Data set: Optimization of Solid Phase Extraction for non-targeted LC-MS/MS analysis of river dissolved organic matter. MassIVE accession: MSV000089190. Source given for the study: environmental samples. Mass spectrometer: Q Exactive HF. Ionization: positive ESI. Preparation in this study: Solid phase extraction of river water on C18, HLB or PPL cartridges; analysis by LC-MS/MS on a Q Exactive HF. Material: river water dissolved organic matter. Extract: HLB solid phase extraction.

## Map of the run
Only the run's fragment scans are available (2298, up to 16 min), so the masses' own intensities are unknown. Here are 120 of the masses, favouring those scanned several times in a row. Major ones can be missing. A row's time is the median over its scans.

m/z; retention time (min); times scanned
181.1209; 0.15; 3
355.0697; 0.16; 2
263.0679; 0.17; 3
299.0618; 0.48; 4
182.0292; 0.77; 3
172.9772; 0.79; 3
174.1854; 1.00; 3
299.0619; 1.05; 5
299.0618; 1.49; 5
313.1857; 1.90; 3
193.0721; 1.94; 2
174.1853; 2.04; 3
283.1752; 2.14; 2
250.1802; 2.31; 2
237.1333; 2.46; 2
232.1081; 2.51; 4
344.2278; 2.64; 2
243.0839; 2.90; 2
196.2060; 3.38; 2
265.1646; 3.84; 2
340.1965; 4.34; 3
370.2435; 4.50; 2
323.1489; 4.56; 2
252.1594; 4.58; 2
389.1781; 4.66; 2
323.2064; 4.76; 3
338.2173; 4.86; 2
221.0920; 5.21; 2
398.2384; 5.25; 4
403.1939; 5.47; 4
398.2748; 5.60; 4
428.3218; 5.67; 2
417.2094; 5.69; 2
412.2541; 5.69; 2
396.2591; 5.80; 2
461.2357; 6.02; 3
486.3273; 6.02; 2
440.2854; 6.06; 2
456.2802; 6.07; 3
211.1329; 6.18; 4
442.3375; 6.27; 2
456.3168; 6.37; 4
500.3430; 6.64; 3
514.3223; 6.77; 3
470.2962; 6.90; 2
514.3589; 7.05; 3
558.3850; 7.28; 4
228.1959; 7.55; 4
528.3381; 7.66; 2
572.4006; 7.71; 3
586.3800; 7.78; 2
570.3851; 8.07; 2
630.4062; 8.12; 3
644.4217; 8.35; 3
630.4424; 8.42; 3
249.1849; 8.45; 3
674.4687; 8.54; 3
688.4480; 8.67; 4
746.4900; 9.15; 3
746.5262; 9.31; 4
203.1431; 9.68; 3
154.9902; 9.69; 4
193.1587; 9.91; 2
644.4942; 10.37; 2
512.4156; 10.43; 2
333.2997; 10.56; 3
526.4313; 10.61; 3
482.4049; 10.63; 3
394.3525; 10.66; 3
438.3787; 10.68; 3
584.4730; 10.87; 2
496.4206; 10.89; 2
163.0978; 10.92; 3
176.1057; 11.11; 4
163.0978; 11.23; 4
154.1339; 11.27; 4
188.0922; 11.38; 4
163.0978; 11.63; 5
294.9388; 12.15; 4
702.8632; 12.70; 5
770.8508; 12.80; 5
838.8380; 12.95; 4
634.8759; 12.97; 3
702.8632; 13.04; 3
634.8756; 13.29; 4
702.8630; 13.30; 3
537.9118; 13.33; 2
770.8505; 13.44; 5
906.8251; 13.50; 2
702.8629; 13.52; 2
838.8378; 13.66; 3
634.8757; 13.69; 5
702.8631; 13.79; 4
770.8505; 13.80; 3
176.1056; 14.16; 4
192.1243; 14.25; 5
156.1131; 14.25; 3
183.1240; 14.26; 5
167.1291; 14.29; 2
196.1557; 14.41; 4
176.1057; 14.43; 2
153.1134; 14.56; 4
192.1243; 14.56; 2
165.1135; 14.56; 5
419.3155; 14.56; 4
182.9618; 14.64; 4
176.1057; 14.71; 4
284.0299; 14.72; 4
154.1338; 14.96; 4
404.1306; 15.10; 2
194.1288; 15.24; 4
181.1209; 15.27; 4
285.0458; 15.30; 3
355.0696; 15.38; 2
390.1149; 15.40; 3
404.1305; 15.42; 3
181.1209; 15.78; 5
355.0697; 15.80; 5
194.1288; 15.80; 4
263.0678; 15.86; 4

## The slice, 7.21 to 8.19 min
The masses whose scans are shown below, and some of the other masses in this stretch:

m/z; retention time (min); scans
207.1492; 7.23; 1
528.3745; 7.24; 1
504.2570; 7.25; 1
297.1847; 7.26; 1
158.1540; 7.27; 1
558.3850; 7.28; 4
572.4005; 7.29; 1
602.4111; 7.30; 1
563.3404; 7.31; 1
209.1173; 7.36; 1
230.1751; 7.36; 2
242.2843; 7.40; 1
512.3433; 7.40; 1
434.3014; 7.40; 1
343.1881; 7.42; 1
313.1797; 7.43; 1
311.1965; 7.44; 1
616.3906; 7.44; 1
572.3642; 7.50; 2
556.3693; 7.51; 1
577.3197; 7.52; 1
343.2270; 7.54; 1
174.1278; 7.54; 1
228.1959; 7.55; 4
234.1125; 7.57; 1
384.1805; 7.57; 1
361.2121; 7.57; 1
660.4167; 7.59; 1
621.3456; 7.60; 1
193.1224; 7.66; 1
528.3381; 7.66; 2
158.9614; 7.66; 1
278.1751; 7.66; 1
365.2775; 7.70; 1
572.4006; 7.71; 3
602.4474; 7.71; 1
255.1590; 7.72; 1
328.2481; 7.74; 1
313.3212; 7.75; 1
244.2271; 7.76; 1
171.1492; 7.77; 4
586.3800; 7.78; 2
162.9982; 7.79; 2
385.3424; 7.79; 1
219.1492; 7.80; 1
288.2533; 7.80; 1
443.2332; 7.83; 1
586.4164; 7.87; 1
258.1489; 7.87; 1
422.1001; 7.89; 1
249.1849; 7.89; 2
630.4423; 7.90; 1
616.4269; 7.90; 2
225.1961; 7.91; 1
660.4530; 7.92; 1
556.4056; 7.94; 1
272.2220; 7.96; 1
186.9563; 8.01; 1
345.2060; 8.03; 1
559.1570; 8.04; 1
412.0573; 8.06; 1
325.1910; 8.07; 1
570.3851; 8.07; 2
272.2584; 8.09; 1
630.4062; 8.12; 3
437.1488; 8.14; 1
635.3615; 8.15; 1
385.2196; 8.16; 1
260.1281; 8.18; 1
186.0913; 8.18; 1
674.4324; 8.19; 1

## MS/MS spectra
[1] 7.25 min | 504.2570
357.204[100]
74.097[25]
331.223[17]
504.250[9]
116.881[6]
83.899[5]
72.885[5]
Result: Likely formula C25H39NO8 ([M+Na]+, ion C25H39NNaO8+). Another ion of the same compound would help confirm this.
Peak assignments:
- 357.204: C20H30NaO4+ (loss of C5H9NO4)
- 74.097: C4H12N+

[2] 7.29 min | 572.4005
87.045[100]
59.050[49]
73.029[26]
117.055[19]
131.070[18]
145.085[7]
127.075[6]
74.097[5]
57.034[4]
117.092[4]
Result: Likely formula C27H54O11 ([M+NH4]+, ion C27H58NO11+).
Possible structures for C27H54O11 [M+NH4]+ (probability):
- CCCCCCCOCCOCCOCCOCCOCCOCCOCCOCCOCCC(=O)OC: 5%
- CC(O)COC(C)COC(C)COC(C)C(=O)OC(C)COC(C)COC(C)COC(C)COC(C)CO: 4%
- CCCCCCOCCOCCOCCOCCOCCOCCOCCOCCOCCC(=O)OCC: 3%
- CC(O)COC(C)COC(C)COC(C)COC(C)COC(C)COC(C)COC(C)COCCC(=O)O: 3%
- something else: 85%
Peak assignments:
- 145.085: C7H13O3+
- 131.070: C6H11O3+
- 127.075: C7H11O2+
- 117.092: C6H13O2+
- 117.055: C5H9O3+
- 87.045: C4H7O2+
- 73.029: C3H5O2+
- 59.050: C3H7O+
- 57.034: C3H5O+

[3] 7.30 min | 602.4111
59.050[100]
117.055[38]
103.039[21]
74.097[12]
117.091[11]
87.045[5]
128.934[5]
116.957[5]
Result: Likely formula C28H56O12 ([M+NH4]+, ion C28H60NO12+).
Possible structures for C28H56O12 [M+NH4]+ (probability):
- CCCCOCCOCCOCCOCCOCCOCCOCCOCCOCCOCC(=O)OC(C)(C)C: 6%
- CCCCCCCOCCOCCOCCOCCOCCOCCOCCOCCOCCOCC(=O)OC: 5%
- something else: 89%
Peak assignments:
- 117.091: C6H13O2+
- 117.055: C5H9O3+
- 103.039: C4H7O3+
- 87.045: C4H7O2+
- 59.050: C3H7O+

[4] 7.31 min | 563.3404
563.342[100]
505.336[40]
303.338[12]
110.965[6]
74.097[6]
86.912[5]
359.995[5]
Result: Likely formula C26H52O11 ([M+Na]+, ion C26H52NaO11+). Another ion of the same compound would help confirm this.

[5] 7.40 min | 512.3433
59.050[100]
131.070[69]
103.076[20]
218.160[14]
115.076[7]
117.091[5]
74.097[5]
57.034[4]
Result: Ion formula probably C24H50NO10+.
Peak assignments:
- 131.070: C6H11O3+
- 117.091: C6H13O2+
- 115.076: C6H11O2+
- 103.076: C5H11O2+
- 59.050: C3H7O+
- 57.034: C3H5O+

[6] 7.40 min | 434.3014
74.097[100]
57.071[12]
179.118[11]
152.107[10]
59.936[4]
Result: Tentative formulas, best first: C24H40N3O4+ 0.70. The first would be C24H39N3O4 as [M+H]+. Assuming C24H40N3O4+: assigned product ions: 179.118 C10H15N2O+, 152.107 C9H14NO+, 74.097 C4H12N+, 57.071 C4H9+.

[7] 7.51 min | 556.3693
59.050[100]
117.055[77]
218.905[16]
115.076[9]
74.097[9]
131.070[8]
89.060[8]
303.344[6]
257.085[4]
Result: Likely formula C26H50O11 ([M+NH4]+, ion C26H54NO11+).
Peak assignments:
- 131.070: C6H11O3+
- 117.055: C5H9O3+
- 115.076: C6H11O2+
- 89.060: C4H9O2+
- 59.050: C3H7O+

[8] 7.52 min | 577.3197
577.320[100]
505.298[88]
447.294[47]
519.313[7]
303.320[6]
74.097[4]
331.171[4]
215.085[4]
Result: Likely formula C26H50O12 ([M+Na]+, ion C26H50NaO12+).
Possible structures for C26H50O12 [M+Na]+ (probability):
- CCCCCCC(=O)OCCOCCOCCOCCOCCOCCOCCOCCOCCC(=O)O: 10%
- CCCCCCCC(=O)OCCOCCOCCOCCOCCOCCOCCOCCOCC(=O)O: 3%
- something else: 87%
Peak assignments:
- 577.320: C26H50NaO12+ (precursor)
- 505.298: C23H46NaO10+ (loss of C3H4O2)
- 447.294: C21H44NaO8+ (loss of C5H6O4)
- 215.085: C17H11+

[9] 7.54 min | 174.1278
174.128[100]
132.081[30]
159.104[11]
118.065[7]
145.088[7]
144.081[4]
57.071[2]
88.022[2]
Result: [M+H]+ of C12H15N, probably 2,2,4-Trimethyl-1,2-dihydroquinoline, CC1=CC(C)(C)Nc2ccccc21. Likely class: Quinolines and derivatives. This scan alone may not settle the call.
Possible structures for C12H15N [M+H]+ (probability):
- 2,2,4-Trimethyl-1,2-dihydroquinoline, CC1=CC(C)(C)Nc2ccccc21: 82%
- something else: 18%
Peak assignments:
- 174.128: C12H16N+ (precursor)
- 159.104: C11H13N+•
- 145.088: C10H11N+•
- 144.081: C10H10N+ (loss of C2H6)
- 132.081: C9H10N+ (loss of C3H6)
- 118.065: C8H8N+ (loss of C4H8)
- 57.071: C4H9+ (loss of C8H7N)

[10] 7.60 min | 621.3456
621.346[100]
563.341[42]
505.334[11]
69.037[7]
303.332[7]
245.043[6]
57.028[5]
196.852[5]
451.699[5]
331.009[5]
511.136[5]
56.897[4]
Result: Likely formula C28H54O13 ([M+Na]+, ion C28H54NaO13+). Another ion of the same compound would help confirm this.
Peak assignments:
- 621.346: C28H54NaO13+ (precursor)
- 563.341: C26H52NaO11+ (loss of C2H2O2)
- 505.334: C24H50NaO9+ (loss of C4H4O4)

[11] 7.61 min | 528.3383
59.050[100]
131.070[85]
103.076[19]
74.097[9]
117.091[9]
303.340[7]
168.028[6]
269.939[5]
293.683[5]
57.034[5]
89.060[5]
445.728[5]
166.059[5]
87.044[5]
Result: Likely formula C24H46O11 ([M+NH4]+, ion C24H50NO11+).
Peak assignments:
- 131.070: C6H11O3+
- 117.091: C6H13O2+
- 103.076: C5H11O2+
- 89.060: C4H9O2+
- 87.044: C4H7O2+
- 59.050: C3H7O+
- 57.034: C3H5O+

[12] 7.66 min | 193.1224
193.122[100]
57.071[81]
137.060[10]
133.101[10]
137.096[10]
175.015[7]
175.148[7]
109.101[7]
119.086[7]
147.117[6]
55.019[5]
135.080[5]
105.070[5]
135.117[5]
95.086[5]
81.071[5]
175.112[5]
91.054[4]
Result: Likely formula C12H16O2 ([M+H]+, ion C12H17O2+).
Peak assignments:
- 193.122: C12H17O2+ (precursor)
- 175.112: C12H15O+ (loss of H2O)
- 147.117: C11H15+ (loss of CH2O2)
- 137.096: C9H13O+ (loss of C3H4O)
- 137.060: C8H9O2+ (loss of C4H8)
- 135.117: C10H15+ (loss of C2H2O2)
- 135.080: C9H11O+ (loss of C3H6O)
- 133.101: C10H13+ (loss of C2H4O2)
- 119.086: C9H11+ (loss of C3H6O2)
- 109.101: C8H13+ (loss of C4H4O2)
- 105.070: C8H9+ (loss of C4H8O2)
- 95.086: C7H11+ (loss of C5H6O2)
- 91.054: C7H7+ (loss of C5H10O2)
- 81.071: C6H9+ (loss of C6H8O2)
- 57.071: C4H9+ (loss of C8H8O2)
- 55.019: C3H3O+ (loss of C9H14O)

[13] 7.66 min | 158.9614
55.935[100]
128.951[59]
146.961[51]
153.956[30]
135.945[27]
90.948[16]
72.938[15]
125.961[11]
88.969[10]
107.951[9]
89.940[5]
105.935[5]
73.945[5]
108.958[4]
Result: Reads as salt cluster ion.

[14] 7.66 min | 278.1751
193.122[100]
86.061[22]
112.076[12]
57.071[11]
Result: Likely formula C16H23NO3 ([M+H]+, ion C16H24NO3+).
Peak assignments:
- 193.122: C12H17O2+ (loss of C4H7NO)
- 112.076: C6H10NO+ (loss of C10H14O2)
- 86.061: C4H8NO+ (loss of C12H16O2)
- 57.071: C4H9+

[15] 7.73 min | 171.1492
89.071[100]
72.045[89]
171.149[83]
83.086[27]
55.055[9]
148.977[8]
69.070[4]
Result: Likely formula C9H18N2O ([M+H]+, ion C9H19N2O+).
Possible structures for C9H18N2O [M+H]+ (probability):
- 3-Cyclohexyl-1,1-dimethylurea, CN(C)C(=O)NC1CCCCC1: 24%
- something else: 76%
Peak assignments:
- 171.149: C9H19N2O+ (precursor)
- 89.071: C3H9N2O+ (loss of C6H10)
- 83.086: C6H11+ (loss of C3H8N2O)
- 72.045: C3H6NO+ (loss of C6H13N)
- 69.070: C5H9+ (loss of C4H10N2O)
- 55.055: C4H7+ (loss of C5H12N2O)

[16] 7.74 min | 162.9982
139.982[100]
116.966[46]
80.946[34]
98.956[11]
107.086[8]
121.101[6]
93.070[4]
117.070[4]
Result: Reads as inorganic or metal-containing ion. This scan alone may not settle the call.

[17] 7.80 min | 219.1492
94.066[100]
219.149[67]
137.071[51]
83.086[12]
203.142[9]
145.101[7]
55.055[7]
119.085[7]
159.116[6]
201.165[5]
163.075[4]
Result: [M+H]+ of C13H18N2O, probably 1-cyclohexyl-3-phenylurea, O=C(Nc1ccccc1)NC1CCCCC1.
Possible structures for C13H18N2O [M+H]+ (probability):
- 1-cyclohexyl-3-phenylurea, O=C(Nc1ccccc1)NC1CCCCC1: 74%
- something else: 26%
Peak assignments:
- 219.149: C13H19N2O+ (precursor)
- 159.116: C12H15+ (loss of CH4N2O)
- 145.101: C11H13+ (loss of C2H6N2O)
- 137.071: C7H9N2O+ (loss of C6H10)
- 119.085: C9H11+ (loss of C4H8N2O)
- 94.066: C6H8N+ (loss of C7H11NO)
- 83.086: C6H11+ (loss of C7H8N2O)
- 55.055: C4H7+ (loss of C9H12N2O)

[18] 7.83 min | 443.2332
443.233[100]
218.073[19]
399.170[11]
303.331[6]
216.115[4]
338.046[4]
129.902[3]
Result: Ion formula probably C28H31N2O3+. Likely class: Benzopyrans.
Peak assignments:
- 443.233: C28H31N2O3+ (precursor)
- 399.170: C25H23N2O3+ (loss of C3H8)
- 218.073: C16H10O+•
- 216.115: C14H16O2+•

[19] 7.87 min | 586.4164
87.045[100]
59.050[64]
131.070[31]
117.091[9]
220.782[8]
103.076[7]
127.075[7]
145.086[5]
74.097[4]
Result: Ion formula probably C28H60NO11+.
Peak assignments:
- 145.086: C7H13O3+
- 131.070: C6H11O3+
- 127.075: C7H11O2+
- 117.091: C6H13O2+
- 103.076: C5H11O2+
- 87.045: C4H7O2+
- 59.050: C3H7O+

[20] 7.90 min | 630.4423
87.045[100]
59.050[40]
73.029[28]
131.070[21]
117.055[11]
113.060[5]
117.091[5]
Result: Likely formula C30H60O12 ([M+NH4]+, ion C30H64NO12+).
Possible structures for C30H60O12 [M+NH4]+ (probability):
- CC(O)COC(C)COC(C)COC(C)COC(C)COC(C)COC(C)COC(C)COC(C)COCCC(=O)O: 6%
- CCCCCCCCOCCOCCOCCOCCOCCOCCOCCOCCOCCOCCC(=O)OC: 5%
- something else: 89%
Peak assignments:
- 131.070: C6H11O3+
- 117.091: C6H13O2+
- 117.055: C5H9O3+
- 113.060: C6H9O2+
- 87.045: C4H7O2+
- 73.029: C3H5O2+
- 59.050: C3H7O+

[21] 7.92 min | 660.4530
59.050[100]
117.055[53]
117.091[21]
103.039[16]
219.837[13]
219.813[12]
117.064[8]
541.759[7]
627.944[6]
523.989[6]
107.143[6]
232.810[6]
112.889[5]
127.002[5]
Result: Likely formula C31H62O13 ([M+NH4]+, ion C31H66NO13+).
Possible structures for C31H62O13 [M+NH4]+ (probability):
- CCCCCCCCOCCOCCOCCOCCOCCOCCOCCOCCOCCOCCOCC(=O)OC: 18%
- something else: 82%
Peak assignments:
- 127.002: C5H3O4+
- 117.091: C6H13O2+
- 117.055: C5H9O3+
- 103.039: C4H7O3+
- 59.050: C3H7O+

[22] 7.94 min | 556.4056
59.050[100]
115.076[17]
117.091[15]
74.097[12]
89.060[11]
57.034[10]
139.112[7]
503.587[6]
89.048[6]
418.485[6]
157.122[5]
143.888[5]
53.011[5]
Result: Likely formula C27H54O10 ([M+NH4]+, ion C27H58NO10+). Likely class: Organooxygen compounds. This scan alone may not settle the call.
Possible structures for C27H54O10 [M+NH4]+ (probability):
- CC(O)COC(C)COC(C)COC(C)COC(C)COC(C)COC(C)COC(C)COCC1CO1 (in silico): 10%
- CC(CO)OCC(C)OCC(C)OCC(C)OCC(C)OCC(C)OCC(C)OCC(C)OCC1CO1 (in silico): 3%
- something else: 87%
Peak assignments:
- 157.122: C9H17O2+
- 139.112: C9H15O+
- 117.091: C6H13O2+
- 115.076: C6H11O2+
- 89.060: C4H9O2+
- 59.050: C3H7O+
- 57.034: C3H5O+

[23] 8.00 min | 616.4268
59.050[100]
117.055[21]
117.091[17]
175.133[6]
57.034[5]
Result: Likely formula C29H58O12 ([M+NH4]+, ion C29H62NO12+).
Possible structures for C29H58O12 [M+NH4]+ (probability):
- CC(O)COC(C)COC(C)COC(C)COC(C)COC(C)COC(C)COC(C)COC(C)COCC(=O)O (in silico): 14%
- CC(CO)OCC(C)OCC(C)OCC(C)OCC(C)OCC(C)OCC(C)OCC(C)OCC(C)OCC(=O)O (in silico): 4%
- something else: 82%
Peak assignments:
- 175.133: C9H19O3+
- 117.091: C6H13O2+
- 117.055: C5H9O3+
- 59.050: C3H7O+
- 57.034: C3H5O+

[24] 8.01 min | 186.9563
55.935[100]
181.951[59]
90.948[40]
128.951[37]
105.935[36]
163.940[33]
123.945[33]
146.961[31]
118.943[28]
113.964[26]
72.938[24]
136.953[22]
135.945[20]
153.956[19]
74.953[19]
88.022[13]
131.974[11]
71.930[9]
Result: Reads as inorganic or metal-containing ion.

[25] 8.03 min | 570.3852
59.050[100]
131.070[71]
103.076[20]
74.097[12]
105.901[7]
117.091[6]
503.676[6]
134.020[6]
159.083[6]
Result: Ion formula probably C27H56NO11+.
Peak assignments:
- 131.070: C6H11O3+
- 117.091: C6H13O2+
- 103.076: C5H11O2+
- 59.050: C3H7O+

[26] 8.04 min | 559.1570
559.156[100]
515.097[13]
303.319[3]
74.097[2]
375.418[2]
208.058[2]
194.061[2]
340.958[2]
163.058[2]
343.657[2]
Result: Ion formula probably C27H31N2O7S2+.

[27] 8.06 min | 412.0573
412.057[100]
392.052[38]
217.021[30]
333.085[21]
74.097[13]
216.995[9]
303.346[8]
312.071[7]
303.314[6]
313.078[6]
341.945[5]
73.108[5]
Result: Tentatively Carboxylic acid celecoxib, NS(=O)(=O)c1ccc(-n2nc(C(F)(F)F)cc2-c2ccc(C(=O)O)cc2)cc1 (C17H12F3N3O4S, [M+H]+). Likely class: Azoles.
Possible structures for C17H12F3N3O4S [M+H]+ (probability):
- Carboxylic acid celecoxib, NS(=O)(=O)c1ccc(-n2nc(C(F)(F)F)cc2-c2ccc(C(=O)O)cc2)cc1: 52%
- something else: 48%
Peak assignments:
- 412.057: C17H13F3N3O4S+ (precursor)
- 392.052: C17H12F2N3O4S+ (loss of HF)
- 333.085: C17H12F3N2O2+ (loss of HNO2S)
- 313.078: C17H11F2N2O2+ (loss of H2FNO2S)
- 312.071: C17H10F2N2O2+•

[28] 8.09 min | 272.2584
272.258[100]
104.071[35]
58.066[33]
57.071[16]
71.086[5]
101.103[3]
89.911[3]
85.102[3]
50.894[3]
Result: [M+H]+ of C16H33NO2; probably 2-(Dodecyldimethylammonio)acetate, CCCCCCCCCCCC[N+](C)(C)CC(=O)[O-] or a near isomer. Likely class: Carboxylic acids and derivatives.
Peak assignments:
- 272.258: C16H34NO2+ (precursor)
- 104.071: C4H10NO2+ (loss of C12H24)
- 85.102: C6H13+ (loss of C10H21NO2)
- 71.086: C5H11+
- 58.066: C3H8N+
- 57.071: C4H9+

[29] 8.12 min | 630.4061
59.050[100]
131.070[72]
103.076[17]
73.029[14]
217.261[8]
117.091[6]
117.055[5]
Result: Likely formula C29H56O13 ([M+NH4]+, ion C29H60NO13+).
Peak assignments:
- 131.070: C6H11O3+
- 117.091: C6H13O2+
- 117.055: C5H9O3+
- 103.076: C5H11O2+
- 73.029: C3H5O2+
- 59.050: C3H7O+

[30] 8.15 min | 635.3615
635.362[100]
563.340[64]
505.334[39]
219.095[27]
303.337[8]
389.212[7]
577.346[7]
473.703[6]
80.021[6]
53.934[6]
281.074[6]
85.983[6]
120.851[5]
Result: Comes out with scan 29, and the two masses fit one molecule, C29H56O13, as [M+NH4]+ there and [M+Na]+ here. The ion is then C29H56NaO13+.
Peak assignments:
- 635.362: C29H56NaO13+ (precursor)
- 563.340: C26H52NaO11+ (loss of C3H4O2)
- 505.334: C24H50NaO9+ (loss of C5H6O4)

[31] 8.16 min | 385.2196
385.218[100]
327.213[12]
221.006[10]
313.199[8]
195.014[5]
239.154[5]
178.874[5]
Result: Ion formula probably C18H34NaO7+. Another ion of the same compound would help confirm this.

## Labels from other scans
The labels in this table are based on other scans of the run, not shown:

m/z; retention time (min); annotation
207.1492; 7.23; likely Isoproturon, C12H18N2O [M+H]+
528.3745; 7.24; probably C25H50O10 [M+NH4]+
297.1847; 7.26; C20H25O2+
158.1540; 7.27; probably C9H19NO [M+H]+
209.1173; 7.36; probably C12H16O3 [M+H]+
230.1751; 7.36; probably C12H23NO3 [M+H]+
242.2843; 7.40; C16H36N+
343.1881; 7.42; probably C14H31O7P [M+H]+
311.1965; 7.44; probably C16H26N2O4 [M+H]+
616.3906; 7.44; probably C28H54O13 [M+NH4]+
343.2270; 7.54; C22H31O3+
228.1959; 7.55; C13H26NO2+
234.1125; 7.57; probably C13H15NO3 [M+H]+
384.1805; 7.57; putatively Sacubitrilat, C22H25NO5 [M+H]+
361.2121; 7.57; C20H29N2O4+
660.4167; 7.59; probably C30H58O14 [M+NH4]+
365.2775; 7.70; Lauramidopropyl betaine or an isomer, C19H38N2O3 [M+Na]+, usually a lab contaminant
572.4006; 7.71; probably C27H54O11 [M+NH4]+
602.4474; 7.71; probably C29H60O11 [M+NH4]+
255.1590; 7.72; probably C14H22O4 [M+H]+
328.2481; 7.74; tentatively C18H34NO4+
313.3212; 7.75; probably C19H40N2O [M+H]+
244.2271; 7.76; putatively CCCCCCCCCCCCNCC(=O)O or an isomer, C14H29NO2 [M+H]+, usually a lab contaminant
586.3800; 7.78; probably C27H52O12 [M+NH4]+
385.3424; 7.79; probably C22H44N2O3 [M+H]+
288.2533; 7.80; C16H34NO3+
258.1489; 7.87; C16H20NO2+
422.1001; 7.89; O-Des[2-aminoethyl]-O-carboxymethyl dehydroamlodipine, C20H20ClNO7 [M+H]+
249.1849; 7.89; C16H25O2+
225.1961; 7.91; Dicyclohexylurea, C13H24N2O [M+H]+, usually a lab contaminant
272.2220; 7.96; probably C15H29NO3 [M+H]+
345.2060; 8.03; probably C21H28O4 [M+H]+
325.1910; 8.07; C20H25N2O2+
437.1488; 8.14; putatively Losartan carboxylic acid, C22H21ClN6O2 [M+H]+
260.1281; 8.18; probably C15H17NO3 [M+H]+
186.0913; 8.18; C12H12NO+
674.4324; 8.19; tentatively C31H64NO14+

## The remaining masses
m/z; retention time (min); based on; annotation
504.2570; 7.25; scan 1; probably C25H39NO8 [M+Na]+
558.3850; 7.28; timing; probably [M+NH4]+ of the molecule that gives 563.3404 (C26H52O11)
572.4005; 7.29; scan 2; probably C27H54O11 [M+NH4]+
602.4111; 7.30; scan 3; probably C28H56O12 [M+NH4]+
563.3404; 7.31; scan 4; probably C26H52O11 [M+Na]+
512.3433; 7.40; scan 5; tentatively C24H50NO10+
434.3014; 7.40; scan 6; unknown
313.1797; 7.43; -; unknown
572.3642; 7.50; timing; probably [M+NH4]+ of the molecule that gives 577.3197 (C26H50O12)
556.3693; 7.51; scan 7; probably C26H50O11 [M+NH4]+
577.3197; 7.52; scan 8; probably C26H50O12 [M+Na]+
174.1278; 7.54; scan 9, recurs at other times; likely 2,2,4-Trimethyl-1,2-dihydroquinoline, C12H15N [M+H]+, usually a lab contaminant (perhaps background, or a peak's tail)
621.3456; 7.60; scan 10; probably C28H54O13 [M+Na]+
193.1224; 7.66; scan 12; probably C12H16O2 [M+H]+
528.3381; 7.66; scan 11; probably C24H46O11 [M+NH4]+
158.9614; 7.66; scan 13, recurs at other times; probably a salt cluster ion (perhaps background, or a peak's tail)
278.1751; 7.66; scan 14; probably C16H23NO3 [M+H]+
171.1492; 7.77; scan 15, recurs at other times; probably C9H18N2O [M+H]+ (perhaps background, or a peak's tail)
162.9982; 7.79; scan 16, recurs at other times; probably an inorganic or metal-containing ion (perhaps background, or a peak's tail)
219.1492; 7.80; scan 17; likely 1-cyclohexyl-3-phenylurea, C13H18N2O [M+H]+
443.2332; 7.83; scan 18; tentatively C28H31N2O3+
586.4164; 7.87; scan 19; tentatively C28H60NO11+
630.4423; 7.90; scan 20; probably C30H60O12 [M+NH4]+
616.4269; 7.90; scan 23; probably C29H58O12 [M+NH4]+
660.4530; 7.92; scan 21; probably C31H62O13 [M+NH4]+
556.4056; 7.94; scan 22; probably C27H54O10 [M+NH4]+
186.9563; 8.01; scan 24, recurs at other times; probably an inorganic or metal-containing ion (perhaps background, or a peak's tail)
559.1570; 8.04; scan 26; tentatively C27H31N2O7S2+
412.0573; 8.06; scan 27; tentatively Carboxylic acid celecoxib, C17H12F3N3O4S [M+H]+
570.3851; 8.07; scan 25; tentatively C27H56NO11+
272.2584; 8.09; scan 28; likely 2-(Dodecyldimethylammonio)acetate or an isomer, C16H33NO2 [M+H]+, usually a lab contaminant
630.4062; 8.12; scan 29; probably C29H56O13 [M+NH4]+
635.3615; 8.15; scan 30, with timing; probably [M+Na]+ of the molecule that gives 630.4062 (C29H56O13)
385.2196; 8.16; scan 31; tentatively C18H34NaO7+

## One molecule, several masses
- At 7.31 min, 2 masses probably come from one molecule, C26H52O11: 563.3404 [M+Na]+ and 558.3850 [M+NH4]+.
- At 7.52 min, 2 masses probably come from one molecule, C26H50O12: 577.3197 [M+Na]+ and 572.3642 [M+NH4]+.
- At 8.12 min, 2 masses probably come from one molecule, C29H56O13: 630.4062 [M+NH4]+ and 635.3615 [M+Na]+.